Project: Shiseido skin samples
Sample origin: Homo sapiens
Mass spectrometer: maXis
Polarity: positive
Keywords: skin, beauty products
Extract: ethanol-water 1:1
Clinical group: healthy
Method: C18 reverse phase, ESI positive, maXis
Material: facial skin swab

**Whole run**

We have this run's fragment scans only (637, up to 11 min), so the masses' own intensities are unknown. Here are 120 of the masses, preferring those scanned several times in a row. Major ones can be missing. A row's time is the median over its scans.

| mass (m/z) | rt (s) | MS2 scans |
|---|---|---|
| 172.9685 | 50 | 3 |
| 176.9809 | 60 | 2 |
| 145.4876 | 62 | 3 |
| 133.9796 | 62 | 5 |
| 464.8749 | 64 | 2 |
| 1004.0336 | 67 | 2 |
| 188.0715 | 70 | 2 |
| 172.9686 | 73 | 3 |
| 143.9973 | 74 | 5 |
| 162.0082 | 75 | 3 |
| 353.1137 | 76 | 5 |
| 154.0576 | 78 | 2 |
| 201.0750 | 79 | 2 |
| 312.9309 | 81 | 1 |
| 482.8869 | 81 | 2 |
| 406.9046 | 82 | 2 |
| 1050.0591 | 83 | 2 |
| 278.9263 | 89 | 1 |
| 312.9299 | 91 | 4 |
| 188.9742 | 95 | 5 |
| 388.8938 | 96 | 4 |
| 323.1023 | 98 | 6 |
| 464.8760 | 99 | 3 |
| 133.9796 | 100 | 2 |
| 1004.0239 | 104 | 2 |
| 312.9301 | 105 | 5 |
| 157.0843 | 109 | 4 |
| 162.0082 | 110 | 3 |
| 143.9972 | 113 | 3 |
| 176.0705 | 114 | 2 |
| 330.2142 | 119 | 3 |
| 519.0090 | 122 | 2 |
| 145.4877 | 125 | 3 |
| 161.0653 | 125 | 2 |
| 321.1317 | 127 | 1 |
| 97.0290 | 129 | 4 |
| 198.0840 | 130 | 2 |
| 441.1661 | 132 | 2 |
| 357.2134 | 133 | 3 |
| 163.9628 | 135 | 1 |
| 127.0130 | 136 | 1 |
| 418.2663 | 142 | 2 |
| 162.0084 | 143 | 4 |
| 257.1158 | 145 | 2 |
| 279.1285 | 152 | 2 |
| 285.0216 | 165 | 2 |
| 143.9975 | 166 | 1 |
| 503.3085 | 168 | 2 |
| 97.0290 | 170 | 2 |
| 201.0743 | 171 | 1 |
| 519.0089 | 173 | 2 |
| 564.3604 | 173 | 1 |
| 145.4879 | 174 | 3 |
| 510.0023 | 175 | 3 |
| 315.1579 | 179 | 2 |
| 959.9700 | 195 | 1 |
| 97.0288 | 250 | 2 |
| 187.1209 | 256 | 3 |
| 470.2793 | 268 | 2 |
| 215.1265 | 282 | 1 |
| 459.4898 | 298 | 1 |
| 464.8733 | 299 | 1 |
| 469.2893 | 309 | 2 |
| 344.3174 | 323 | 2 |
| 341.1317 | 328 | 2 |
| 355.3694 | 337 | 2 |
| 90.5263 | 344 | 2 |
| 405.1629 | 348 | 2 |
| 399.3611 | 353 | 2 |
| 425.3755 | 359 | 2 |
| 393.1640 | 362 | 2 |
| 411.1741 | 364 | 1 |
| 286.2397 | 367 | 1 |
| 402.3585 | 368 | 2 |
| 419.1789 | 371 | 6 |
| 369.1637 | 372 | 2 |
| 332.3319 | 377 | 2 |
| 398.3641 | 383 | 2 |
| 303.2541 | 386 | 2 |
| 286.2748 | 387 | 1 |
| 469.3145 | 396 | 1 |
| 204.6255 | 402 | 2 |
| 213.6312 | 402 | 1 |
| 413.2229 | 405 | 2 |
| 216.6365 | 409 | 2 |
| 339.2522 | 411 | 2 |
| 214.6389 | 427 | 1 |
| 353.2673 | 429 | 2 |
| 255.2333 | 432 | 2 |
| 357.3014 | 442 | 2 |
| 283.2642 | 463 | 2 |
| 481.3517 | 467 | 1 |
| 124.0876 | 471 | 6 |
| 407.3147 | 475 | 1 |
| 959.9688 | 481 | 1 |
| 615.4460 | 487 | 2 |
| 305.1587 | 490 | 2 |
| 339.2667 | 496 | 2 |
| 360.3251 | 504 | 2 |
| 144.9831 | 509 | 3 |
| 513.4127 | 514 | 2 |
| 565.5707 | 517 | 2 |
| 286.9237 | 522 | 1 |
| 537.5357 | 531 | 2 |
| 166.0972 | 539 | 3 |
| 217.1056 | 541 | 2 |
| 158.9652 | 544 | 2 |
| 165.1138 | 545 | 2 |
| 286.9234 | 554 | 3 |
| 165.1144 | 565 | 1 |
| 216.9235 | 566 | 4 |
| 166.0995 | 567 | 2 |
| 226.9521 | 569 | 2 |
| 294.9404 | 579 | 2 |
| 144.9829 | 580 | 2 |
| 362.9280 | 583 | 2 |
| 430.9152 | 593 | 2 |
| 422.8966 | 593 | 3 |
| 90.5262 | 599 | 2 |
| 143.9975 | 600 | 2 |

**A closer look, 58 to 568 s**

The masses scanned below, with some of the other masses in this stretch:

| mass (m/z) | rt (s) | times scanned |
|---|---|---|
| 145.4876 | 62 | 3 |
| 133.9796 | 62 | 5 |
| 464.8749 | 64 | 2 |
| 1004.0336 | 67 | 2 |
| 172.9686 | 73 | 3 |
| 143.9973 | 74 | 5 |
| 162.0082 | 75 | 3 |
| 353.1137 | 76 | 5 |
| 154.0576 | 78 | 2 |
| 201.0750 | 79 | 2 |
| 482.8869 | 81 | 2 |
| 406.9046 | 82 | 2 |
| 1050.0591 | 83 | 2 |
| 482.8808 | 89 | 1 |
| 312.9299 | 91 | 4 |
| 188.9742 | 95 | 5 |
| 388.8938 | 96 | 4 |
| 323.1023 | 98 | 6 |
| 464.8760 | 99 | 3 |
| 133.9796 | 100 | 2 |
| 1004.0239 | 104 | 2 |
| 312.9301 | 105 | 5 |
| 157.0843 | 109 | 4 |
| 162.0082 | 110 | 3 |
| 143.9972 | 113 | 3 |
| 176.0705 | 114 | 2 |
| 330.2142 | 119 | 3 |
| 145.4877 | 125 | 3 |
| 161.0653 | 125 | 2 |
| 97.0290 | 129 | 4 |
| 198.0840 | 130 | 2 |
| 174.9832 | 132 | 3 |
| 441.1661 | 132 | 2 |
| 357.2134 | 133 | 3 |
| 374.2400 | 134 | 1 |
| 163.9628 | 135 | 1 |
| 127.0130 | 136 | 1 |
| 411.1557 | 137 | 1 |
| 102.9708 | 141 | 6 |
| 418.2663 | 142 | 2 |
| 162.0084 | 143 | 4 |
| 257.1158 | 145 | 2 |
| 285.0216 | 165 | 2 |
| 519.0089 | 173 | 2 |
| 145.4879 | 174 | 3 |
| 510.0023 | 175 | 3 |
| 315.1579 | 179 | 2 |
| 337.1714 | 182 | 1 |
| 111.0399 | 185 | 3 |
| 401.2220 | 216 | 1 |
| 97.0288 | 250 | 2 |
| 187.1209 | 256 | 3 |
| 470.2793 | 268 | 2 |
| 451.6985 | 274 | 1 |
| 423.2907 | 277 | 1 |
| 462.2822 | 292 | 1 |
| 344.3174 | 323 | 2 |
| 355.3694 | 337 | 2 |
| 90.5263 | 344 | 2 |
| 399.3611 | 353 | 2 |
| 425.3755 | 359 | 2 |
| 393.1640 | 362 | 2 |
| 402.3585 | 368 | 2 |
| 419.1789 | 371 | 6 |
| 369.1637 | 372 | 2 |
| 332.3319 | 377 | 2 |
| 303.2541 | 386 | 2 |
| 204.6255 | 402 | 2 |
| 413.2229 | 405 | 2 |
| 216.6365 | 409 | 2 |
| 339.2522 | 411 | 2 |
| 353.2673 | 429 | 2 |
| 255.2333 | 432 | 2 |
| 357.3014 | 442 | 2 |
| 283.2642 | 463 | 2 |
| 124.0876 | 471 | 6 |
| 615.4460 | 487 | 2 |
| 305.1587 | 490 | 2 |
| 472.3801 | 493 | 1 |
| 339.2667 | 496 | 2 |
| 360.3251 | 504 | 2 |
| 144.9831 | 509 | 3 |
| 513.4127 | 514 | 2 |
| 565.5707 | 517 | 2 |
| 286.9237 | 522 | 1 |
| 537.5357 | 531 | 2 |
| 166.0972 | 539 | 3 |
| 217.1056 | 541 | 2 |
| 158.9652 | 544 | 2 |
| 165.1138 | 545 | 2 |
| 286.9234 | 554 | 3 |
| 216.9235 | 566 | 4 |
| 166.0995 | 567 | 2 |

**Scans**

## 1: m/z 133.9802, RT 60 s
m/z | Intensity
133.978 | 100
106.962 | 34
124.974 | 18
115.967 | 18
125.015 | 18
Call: Likely inorganic or metal-containing ion. This scan alone may not settle the call.

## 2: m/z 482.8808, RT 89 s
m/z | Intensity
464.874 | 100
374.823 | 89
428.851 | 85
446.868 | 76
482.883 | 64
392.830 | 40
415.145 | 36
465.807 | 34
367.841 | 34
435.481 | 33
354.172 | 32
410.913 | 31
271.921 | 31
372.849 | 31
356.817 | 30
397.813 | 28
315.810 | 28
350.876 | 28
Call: Losses from the precursor: H2O to 464.874, 3 H2O to 428.851. No formula scored well. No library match.

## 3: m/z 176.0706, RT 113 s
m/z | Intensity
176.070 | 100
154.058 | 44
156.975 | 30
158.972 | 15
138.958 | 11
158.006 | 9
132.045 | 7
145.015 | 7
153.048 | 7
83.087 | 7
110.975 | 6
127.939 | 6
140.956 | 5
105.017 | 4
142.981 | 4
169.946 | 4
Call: No formula scored well. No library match.

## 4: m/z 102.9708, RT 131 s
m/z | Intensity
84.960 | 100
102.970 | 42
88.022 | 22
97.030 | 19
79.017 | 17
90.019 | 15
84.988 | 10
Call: Likely inorganic or metal-containing ion. This scan alone may not settle the call.

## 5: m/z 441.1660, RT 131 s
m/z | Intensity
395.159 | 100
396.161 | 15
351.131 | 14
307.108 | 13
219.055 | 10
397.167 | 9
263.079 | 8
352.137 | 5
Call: Losses from the precursor: CH2O2 to 395.159. Formula candidates: C23H25N2O7+ 0.65. If right, neutral C23H24N2O7, [M+H]+. Under C23H25N2O7+: peaks explained: 395.159 C22H23N2O5+, 352.137 C17H22NO7+, 307.108 C18H15N2O3+. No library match.

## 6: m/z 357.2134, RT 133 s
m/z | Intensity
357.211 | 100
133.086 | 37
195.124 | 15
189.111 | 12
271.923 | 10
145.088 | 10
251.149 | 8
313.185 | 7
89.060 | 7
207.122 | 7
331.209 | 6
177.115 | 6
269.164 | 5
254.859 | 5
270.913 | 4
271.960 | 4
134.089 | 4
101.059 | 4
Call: Ion formula probably C15H33O9+.
Ranked candidates for C15H32O9 [M+H]+:
  1,3-bis[2-[2-(2-hydroxyethoxy)ethoxy]ethoxy]propan-2-ol, OCCOCCOCCOCC(O)COCCOCCOCCO 22%
  OCCOCCOCCOCCOCCOCCOCC(O)CO 9%
  COC(O)COCCOCCOCCOCCOCCOCCO 7%
  OCCOCCOCC(COCCOCCO)OCCOCCO 7%
  OCCOCCOCC(COCCO)(COCCO)COCCO 7%
  other 48%

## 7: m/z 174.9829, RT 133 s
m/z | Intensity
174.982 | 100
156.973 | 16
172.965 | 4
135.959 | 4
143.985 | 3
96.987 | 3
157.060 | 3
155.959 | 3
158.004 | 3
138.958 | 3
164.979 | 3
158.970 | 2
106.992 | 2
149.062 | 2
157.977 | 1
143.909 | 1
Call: Likely inorganic or metal-containing ion. This scan alone may not settle the call.

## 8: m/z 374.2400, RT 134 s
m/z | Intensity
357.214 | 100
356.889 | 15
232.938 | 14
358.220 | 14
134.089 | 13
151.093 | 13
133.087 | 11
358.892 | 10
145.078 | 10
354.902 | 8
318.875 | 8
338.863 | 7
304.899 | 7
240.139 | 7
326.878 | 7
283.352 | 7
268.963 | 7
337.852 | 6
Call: Losses from the precursor: NH3 to 357.214. C15H36NO9+; most likely C15H32O9 as [M+NH4]+. No structure assigned. Class: Glycerolipids. This scan alone may not settle the call.
Ranked candidates for C15H32O9 [M+NH4]+:
  OCCOCCOCCOCCOCC(O)COCCOCCO (in silico) 5%
  1,3-bis[2-[2-(2-hydroxyethoxy)ethoxy]ethoxy]propan-2-ol, OCCOCCOCCOCC(O)COCCOCCOCCO 5%
  OCCOCCOCCOCCOCCOCC(O)COCCO (in silico) 3%
  other 87%

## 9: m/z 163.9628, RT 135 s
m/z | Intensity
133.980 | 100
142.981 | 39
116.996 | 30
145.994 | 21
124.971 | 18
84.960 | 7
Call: Likely inorganic or metal-containing ion.

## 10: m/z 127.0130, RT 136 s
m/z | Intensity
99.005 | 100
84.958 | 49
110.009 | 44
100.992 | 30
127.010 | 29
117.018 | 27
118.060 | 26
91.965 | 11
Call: Likely inorganic or metal-containing ion. This scan alone may not settle the call.

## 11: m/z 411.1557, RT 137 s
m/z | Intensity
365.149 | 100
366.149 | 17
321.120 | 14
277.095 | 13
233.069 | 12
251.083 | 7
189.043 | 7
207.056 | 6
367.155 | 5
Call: Losses from the precursor: CH2O2 to 365.149. Formula candidates: C22H23N2O6+ 0.73. If right, neutral C22H22N2O6, [M+H]+. Under C22H23N2O6+: fragments: 365.149 C21H21N2O4+, 233.069 C15H9N2O+, 207.056 C13H7N2O+. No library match.

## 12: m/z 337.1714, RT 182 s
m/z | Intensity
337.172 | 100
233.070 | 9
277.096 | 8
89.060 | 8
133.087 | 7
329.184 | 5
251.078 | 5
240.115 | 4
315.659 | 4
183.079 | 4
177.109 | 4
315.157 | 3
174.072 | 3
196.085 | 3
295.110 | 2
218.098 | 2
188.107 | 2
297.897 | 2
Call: Probably not a sample metabolite as such: calcium adduct ion, CaC17H29O4+.

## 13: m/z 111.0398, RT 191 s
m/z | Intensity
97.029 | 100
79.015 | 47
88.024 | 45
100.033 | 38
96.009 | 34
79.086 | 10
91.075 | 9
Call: No formula scored well. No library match.

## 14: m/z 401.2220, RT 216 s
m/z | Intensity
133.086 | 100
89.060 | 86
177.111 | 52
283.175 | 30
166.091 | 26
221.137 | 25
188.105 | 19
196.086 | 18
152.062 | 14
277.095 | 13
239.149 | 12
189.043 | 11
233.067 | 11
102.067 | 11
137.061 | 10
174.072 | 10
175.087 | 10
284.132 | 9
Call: No formula scored well. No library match.

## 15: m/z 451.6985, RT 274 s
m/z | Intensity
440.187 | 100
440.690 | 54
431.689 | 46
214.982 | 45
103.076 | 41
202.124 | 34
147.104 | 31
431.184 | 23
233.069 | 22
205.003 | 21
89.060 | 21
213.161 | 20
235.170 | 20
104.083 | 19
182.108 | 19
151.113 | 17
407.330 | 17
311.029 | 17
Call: Losses from the precursor: HF to 431.689. No formula scored well. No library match.

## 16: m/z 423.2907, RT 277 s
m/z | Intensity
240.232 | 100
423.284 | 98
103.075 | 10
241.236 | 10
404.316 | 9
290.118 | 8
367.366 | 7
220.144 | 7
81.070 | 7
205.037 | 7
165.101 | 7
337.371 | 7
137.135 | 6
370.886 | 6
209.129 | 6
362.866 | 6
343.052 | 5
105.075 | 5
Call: Assigned ions: 240.232 C15H30NO+, 103.075 C5H11O2+, 81.070 C6H9+. [M+H]+ of C20H42N2O5S; probably CCCCCCCCCCCC(=O)NCCC[N+](C)(C)CC(O)CS(=O)(=O)[O-] or a near isomer.

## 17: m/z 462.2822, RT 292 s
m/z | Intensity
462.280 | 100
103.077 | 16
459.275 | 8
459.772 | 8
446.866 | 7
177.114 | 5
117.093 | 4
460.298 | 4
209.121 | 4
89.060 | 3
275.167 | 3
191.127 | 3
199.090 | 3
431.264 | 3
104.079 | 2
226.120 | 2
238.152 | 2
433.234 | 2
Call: No formula scored well. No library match.

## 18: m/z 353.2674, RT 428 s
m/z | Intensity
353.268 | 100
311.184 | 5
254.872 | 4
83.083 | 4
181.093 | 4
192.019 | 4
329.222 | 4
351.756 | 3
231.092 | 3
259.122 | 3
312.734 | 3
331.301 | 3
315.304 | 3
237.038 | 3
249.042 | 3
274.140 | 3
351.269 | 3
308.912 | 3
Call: Composition C19H38NaO4+; not identified further. Another ion of the same compound would help confirm this.

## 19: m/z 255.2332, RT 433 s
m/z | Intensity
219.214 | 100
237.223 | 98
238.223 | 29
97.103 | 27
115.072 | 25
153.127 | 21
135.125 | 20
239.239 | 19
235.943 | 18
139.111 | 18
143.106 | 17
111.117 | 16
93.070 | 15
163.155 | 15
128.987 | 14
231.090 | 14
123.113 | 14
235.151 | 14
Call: Losses from the precursor: H2O to 237.223, 2 H2O to 219.214. Assigned ions: 237.223 C16H29O+, 153.127 C10H17O+, 143.106 C8H15O2+, 139.111 C9H15O+, 111.117 C8H15+, 97.103 C7H13+. C16H31O2+; most likely C16H30O2 as [M+H]+. No structure assigned.

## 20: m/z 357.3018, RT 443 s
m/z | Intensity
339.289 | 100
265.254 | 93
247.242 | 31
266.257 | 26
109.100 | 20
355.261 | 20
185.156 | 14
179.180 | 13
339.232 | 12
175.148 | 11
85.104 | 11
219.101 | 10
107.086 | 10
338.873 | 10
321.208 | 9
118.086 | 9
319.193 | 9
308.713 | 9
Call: Losses from the precursor: H2O to 339.289. Peaks explained: 339.289 C21H39O3+, 265.254 C18H33O+. C21H41O4+; most likely C21H40O4 as [M+H]+. No structure assigned.

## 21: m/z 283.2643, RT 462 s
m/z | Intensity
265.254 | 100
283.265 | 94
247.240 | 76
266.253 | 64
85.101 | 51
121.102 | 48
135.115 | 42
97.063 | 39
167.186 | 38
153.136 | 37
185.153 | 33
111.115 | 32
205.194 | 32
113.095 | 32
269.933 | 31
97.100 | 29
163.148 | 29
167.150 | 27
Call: Losses from the precursor: H2O to 265.254. No formula scored well. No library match.

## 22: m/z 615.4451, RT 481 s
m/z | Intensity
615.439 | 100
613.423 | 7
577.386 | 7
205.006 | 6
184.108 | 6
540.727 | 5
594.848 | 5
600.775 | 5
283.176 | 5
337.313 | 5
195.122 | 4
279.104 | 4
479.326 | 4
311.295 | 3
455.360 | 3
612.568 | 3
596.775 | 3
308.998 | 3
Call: Ion formula probably C32H64NaO9+. Another ion of the same compound would help confirm this.

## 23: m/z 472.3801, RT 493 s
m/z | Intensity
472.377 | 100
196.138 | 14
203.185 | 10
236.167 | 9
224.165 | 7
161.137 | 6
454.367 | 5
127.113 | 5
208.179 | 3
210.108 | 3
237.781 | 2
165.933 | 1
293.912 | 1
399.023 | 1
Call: Losses from the precursor: H2O to 454.367. No formula scored well. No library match.

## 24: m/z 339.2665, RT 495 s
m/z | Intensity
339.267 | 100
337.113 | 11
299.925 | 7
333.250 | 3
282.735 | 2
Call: Ion formula probably C22H36NaO+. Another ion of the same compound would help confirm this.

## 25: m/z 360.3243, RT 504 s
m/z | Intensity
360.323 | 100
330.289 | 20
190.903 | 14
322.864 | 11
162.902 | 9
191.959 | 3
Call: Ion formula probably C22H43NNaO+. Another ion of the same compound would help confirm this.

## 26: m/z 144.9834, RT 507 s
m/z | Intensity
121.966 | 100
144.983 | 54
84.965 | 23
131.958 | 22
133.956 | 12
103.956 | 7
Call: Ion formula probably C5H2N2NaS+. This scan alone may not settle the call. Some main peaks are unassigned, so the spectrum may be mixed.

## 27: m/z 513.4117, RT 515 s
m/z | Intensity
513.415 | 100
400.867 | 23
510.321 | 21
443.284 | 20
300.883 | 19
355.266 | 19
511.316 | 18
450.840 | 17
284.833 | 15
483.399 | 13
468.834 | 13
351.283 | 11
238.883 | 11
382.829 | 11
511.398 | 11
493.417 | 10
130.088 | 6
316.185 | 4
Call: Losses from the precursor: CH2O to 483.399. Composition C28H58NaO6+; not identified further. Another ion of the same compound would help confirm this. Some main peaks are unassigned, so the spectrum may be mixed.

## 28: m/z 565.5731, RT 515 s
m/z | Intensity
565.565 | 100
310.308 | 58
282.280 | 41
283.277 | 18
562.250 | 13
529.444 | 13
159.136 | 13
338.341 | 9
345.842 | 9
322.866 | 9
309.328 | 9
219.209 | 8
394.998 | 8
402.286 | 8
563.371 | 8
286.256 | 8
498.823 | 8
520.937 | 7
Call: Tentatively N-[2-(hexadecanoylamino)ethyl]octadecanamide, CCCCCCCCCCCCCCCCCC(=O)NCCNC(=O)CCCCCCCCCCCCCCC or a related isomer (C36H72N2O2, [M+H]+). This scan alone may not settle the call.

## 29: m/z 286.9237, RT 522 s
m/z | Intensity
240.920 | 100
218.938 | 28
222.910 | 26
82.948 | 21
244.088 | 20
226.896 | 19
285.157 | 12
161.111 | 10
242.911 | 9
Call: Losses from the precursor: CH2O2 to 240.920, CH2O2 + H2O to 222.910. No formula scored well. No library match.

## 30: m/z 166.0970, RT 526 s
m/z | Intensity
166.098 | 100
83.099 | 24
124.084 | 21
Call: Composition C8H12N3O+; not identified further. This scan alone may not settle the call.

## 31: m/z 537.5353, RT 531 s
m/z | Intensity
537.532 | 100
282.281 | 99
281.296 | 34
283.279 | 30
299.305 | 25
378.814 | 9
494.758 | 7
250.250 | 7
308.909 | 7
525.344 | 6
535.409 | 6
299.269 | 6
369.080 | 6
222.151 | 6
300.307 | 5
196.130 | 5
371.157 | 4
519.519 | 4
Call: Tentatively N-[2-(hexadecanoylamino)ethyl]hexadecanamide, CCCCCCCCCCCCCCCC(=O)NCCNC(=O)CCCCCCCCCCCCCCC or a related isomer (C34H68N2O2, [M+H]+). Class: Fatty Acyls. This scan alone may not settle the call.

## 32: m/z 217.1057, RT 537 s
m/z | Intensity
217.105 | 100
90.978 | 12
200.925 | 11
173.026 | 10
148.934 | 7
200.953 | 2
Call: Likely inorganic or metal-containing ion. This scan alone may not settle the call.

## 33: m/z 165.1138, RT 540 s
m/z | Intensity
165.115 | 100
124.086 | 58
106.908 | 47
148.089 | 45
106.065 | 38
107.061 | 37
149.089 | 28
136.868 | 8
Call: Fragments: 148.089 C8H10N3+, 124.086 C6H10N3+. Ion formula probably C8H13N4+.

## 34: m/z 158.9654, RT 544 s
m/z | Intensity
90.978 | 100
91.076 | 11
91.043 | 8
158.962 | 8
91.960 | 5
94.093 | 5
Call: Likely salt cluster ion. This scan alone may not settle the call.

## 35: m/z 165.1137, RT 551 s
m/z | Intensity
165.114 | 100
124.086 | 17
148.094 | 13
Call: Composition C8H13N4+; not identified further. This scan alone may not settle the call.

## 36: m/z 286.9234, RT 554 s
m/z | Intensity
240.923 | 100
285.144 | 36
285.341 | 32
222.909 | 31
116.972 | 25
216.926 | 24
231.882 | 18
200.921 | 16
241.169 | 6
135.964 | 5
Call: Likely inorganic or metal-containing ion. This scan alone may not settle the call.

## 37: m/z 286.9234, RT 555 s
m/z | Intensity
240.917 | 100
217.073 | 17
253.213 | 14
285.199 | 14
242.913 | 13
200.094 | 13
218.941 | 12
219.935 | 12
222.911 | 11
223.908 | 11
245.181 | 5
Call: Likely inorganic or metal-containing ion. This scan alone may not settle the call.

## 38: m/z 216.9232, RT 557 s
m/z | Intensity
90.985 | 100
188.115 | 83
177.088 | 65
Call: Probably not a sample metabolite as such: salt cluster ion, C2H2O4ClNa4+. This scan alone may not settle the call.

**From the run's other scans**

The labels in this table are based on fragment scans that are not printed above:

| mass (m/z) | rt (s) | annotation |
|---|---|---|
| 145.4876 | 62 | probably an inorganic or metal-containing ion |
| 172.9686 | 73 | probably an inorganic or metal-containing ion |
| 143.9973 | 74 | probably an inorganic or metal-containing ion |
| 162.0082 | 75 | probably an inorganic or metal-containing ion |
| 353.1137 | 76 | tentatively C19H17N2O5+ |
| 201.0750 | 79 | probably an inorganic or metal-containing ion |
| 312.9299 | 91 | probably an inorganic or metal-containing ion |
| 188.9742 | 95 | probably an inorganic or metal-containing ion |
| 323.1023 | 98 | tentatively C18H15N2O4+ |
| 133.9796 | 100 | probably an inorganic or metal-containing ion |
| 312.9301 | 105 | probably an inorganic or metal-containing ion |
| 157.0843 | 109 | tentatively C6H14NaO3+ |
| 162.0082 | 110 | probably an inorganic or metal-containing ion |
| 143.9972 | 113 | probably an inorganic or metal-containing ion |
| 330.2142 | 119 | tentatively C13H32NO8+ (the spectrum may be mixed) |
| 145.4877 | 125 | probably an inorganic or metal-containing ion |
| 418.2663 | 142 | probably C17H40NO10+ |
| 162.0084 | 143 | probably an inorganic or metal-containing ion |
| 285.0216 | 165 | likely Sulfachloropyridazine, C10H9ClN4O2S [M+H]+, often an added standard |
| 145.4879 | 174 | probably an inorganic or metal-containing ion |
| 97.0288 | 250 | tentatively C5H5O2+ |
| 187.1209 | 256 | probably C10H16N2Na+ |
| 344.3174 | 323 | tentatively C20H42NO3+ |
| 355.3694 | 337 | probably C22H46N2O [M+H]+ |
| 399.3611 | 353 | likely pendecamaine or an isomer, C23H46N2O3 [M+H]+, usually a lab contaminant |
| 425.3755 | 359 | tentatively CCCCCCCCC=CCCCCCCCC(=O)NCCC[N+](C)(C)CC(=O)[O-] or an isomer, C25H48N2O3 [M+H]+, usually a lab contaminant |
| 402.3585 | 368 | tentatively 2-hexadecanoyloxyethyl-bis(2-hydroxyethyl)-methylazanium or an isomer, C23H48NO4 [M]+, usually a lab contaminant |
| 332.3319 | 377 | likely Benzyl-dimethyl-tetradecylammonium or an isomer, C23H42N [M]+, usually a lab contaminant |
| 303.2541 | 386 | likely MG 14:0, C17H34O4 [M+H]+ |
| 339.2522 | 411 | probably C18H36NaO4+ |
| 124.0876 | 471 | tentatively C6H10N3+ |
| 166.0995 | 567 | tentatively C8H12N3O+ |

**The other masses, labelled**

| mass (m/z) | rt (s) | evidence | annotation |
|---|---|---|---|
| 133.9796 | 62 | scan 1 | probably an inorganic or metal-containing ion |
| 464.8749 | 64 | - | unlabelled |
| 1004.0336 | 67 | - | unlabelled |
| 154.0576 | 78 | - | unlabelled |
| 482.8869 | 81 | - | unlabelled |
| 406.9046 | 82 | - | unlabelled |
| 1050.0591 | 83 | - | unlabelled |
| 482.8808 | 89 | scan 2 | unlabelled |
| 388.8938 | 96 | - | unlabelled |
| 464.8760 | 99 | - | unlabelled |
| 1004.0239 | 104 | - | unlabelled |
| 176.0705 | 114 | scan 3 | unlabelled |
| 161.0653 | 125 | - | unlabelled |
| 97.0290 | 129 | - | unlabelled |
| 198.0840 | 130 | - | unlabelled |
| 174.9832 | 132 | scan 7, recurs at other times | probably an inorganic or metal-containing ion (perhaps background, or a peak's tail) |
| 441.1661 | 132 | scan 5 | unlabelled |
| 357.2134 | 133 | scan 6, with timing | probably [M+H]+ of the molecule that gives 374.2400 (C15H32O9) |
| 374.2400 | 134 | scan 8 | probably C15H32O9 [M+NH4]+ |
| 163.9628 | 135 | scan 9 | probably an inorganic or metal-containing ion |
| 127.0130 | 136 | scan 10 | probably an inorganic or metal-containing ion |
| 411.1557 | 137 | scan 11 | unlabelled |
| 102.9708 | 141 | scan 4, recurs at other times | probably an inorganic or metal-containing ion (perhaps background, or a peak's tail) |
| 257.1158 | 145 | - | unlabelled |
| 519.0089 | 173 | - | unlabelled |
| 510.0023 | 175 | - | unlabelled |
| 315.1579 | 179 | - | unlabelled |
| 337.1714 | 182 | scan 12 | probably a calcium adduct ion |
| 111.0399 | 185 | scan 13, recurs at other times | unlabelled (perhaps background, or a peak's tail) |
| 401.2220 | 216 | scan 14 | unlabelled |
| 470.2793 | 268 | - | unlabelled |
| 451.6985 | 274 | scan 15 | unlabelled |
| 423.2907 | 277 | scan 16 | likely CCCCCCCCCCCC(=O)NCCC[N+](C)(C)CC(O)CS(=O)(=O)[O-] or an isomer, C20H42N2O5S [M+H]+, usually a lab contaminant |
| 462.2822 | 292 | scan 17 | unlabelled |
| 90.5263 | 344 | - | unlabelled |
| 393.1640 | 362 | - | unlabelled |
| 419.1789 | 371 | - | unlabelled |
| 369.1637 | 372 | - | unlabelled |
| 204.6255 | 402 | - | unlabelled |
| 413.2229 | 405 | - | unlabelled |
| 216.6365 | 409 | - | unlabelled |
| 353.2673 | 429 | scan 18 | probably C19H38NaO4+ |
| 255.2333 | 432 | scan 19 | probably C16H30O2 [M+H]+ |
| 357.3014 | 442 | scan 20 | probably C21H40O4 [M+H]+ |
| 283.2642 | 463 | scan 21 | unlabelled |
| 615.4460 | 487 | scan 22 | tentatively C32H64NaO9+ |
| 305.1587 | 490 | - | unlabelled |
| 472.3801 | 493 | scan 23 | unlabelled |
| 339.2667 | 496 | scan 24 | tentatively C22H36NaO+ |
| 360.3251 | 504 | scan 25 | tentatively C22H43NNaO+ |
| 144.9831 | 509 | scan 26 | tentatively C5H2N2NaS+ (the spectrum may be mixed) |
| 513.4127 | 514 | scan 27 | probably C28H58NaO6+ (the spectrum may be mixed) |
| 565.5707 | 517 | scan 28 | tentatively N-[2-(hexadecanoylamino)ethyl]octadecanamide or an isomer, C36H72N2O2 [M+H]+, usually a lab contaminant |
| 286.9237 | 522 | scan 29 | unlabelled |
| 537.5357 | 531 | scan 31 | tentatively N-[2-(hexadecanoylamino)ethyl]hexadecanamide or an isomer, C34H68N2O2 [M+H]+, usually a lab contaminant |
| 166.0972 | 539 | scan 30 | probably C8H12N3O+ |
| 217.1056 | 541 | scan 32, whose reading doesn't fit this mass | unlabelled |
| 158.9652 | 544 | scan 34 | probably a salt cluster ion |
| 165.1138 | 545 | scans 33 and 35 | tentatively C8H13N4+ |
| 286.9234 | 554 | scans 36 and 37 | probably an inorganic or metal-containing ion |
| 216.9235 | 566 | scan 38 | probably a salt cluster ion |

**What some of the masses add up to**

- At 134 s, 2 masses probably come from one molecule, C15H32O9: 374.2400 [M+NH4]+ and 357.2134 [M+H]+.